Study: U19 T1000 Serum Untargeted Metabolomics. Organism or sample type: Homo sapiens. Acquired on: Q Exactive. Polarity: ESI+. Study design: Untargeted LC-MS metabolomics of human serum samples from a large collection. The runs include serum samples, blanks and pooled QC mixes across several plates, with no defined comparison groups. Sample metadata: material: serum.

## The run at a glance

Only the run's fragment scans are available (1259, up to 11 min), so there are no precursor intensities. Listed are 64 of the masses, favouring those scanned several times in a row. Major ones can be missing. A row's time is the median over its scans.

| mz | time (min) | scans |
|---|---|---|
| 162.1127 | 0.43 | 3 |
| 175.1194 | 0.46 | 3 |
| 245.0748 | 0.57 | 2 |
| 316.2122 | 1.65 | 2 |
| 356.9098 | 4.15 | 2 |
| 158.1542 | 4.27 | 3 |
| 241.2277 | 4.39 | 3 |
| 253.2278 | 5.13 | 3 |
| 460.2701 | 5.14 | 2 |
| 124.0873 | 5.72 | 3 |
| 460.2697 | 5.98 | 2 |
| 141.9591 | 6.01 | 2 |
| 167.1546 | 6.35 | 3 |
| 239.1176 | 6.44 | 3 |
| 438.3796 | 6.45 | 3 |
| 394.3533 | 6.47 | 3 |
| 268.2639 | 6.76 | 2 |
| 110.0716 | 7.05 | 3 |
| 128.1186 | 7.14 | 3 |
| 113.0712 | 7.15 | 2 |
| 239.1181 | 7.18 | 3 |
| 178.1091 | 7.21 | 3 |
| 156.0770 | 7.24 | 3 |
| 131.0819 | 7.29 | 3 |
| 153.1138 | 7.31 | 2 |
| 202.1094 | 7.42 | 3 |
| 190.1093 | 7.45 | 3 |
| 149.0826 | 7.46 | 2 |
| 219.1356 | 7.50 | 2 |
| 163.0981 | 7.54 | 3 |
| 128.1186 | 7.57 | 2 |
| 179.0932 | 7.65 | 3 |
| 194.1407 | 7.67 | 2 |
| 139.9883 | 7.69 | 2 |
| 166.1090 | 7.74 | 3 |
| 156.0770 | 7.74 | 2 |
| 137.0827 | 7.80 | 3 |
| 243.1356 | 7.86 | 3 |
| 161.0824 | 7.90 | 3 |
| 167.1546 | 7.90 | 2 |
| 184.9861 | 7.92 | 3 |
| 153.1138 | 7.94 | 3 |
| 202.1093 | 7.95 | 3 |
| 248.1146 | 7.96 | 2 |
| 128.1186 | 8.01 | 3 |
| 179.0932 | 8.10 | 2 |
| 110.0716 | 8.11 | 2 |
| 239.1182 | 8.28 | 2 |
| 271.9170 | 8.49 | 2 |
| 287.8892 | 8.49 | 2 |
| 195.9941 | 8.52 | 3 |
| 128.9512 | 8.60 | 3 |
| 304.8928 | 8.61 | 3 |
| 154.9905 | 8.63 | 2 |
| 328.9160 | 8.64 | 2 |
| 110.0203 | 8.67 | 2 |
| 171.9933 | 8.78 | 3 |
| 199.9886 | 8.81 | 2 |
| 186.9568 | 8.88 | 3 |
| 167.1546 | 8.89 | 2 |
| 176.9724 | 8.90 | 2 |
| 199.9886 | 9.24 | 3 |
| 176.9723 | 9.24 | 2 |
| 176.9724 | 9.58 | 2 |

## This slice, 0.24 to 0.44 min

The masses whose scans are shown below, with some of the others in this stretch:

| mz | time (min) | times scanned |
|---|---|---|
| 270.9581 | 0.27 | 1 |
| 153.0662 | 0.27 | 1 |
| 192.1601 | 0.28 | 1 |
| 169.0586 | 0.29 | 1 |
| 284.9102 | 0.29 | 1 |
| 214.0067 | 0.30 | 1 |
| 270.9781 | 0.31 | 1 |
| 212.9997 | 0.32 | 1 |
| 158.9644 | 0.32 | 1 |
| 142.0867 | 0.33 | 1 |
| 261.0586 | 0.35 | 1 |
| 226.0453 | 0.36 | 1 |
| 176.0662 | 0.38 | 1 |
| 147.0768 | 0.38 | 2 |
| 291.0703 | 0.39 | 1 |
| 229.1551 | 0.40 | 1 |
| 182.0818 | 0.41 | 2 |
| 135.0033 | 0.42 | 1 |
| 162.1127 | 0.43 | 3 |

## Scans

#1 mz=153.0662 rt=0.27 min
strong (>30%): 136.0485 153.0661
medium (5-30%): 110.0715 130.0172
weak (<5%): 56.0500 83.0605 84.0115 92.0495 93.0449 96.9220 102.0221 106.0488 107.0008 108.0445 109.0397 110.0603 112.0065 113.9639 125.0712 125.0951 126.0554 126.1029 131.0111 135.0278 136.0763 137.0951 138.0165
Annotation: Ion C7H9N2O2+, likely [M+H]+ of C7H8N2O2; structure open.

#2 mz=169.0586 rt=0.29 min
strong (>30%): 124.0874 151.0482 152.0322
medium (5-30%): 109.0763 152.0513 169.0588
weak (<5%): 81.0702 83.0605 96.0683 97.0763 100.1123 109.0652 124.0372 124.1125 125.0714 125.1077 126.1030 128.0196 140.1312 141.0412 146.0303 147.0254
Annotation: The ion is C5H10N2NaO3+. Estimated probability 1.00.
Peak assignments:
  169.0588: C5H10N2NaO3+ (precursor)
  152.0322: C5H7NNaO3+ loss of NH3
  151.0482: C5H8N2NaO2+ loss of H2O

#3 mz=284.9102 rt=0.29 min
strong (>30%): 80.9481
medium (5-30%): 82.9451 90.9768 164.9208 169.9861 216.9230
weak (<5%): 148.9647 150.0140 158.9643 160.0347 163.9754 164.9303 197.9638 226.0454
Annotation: Reads as inorganic or metal-containing ion. Estimated probability 0.80.

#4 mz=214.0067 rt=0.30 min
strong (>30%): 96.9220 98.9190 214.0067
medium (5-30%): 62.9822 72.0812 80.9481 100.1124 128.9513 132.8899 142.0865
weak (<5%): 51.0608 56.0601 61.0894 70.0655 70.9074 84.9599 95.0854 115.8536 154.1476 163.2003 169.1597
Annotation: Reads as inorganic or metal-containing ion. Estimated probability 0.80.

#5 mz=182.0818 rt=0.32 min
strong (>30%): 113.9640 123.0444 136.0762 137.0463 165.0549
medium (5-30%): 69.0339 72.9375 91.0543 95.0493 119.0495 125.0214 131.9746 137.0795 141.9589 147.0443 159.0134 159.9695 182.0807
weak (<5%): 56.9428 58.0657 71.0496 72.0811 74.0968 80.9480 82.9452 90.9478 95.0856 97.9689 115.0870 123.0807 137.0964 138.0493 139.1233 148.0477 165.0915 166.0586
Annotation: The ion is C9H12NO3+.

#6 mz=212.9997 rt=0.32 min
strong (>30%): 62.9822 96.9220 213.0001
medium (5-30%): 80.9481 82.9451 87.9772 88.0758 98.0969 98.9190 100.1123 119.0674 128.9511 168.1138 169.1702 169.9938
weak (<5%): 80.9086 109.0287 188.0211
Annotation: Reads as inorganic or metal-containing ion. A better scan would help confirm this. Estimated probability 0.78.

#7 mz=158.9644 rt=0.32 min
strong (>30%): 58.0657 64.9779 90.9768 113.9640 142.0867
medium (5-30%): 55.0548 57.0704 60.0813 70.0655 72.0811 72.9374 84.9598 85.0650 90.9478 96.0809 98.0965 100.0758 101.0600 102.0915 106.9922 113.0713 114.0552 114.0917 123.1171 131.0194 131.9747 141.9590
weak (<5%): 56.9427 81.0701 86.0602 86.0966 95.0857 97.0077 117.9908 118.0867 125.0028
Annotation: Reads as salt cluster ion. A better scan would help confirm this. Estimated probability 0.78.

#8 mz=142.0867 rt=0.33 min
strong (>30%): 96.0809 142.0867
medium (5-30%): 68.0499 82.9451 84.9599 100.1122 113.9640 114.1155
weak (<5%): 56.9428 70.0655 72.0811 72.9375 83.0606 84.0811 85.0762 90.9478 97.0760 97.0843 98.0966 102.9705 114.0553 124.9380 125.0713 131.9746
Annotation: Ion C7H12NO2+, likely [M+H]+ of C7H11NO2; structure open. Estimated probability 0.80. Class: Carboxylic acids and derivatives.
Peak assignments:
  142.0867: C7H12NO2+ (precursor)
  98.0966: C6H12N+ loss of CO2
  96.0809: C6H10N+ loss of CH2O2
  72.0811: C4H10N+ loss of C3H2O2
  68.0499: C4H6N+ loss of C3H6O2

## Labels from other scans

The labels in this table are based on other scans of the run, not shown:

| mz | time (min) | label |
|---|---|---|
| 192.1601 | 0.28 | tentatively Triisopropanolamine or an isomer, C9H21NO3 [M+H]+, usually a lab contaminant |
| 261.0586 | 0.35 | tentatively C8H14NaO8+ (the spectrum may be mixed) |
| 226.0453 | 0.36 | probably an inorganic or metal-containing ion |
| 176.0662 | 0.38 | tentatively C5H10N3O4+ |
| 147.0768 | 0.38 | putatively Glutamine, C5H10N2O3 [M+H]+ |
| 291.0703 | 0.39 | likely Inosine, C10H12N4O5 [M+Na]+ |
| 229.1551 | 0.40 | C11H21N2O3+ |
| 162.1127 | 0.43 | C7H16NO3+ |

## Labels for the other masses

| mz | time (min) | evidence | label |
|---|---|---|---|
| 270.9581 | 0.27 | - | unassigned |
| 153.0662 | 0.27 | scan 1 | probably C7H8N2O2 [M+H]+ |
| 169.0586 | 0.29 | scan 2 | C5H10N2NaO3+ |
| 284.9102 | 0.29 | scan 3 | probably an inorganic or metal-containing ion |
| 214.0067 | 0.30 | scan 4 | probably an inorganic or metal-containing ion |
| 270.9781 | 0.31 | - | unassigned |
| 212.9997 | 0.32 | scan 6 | probably an inorganic or metal-containing ion |
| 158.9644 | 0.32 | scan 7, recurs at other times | probably a salt cluster ion (perhaps background, or a peak's tail) |
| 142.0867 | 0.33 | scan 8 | probably C7H11NO2 [M+H]+ |
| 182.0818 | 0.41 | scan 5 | probably C9H12NO3+ |
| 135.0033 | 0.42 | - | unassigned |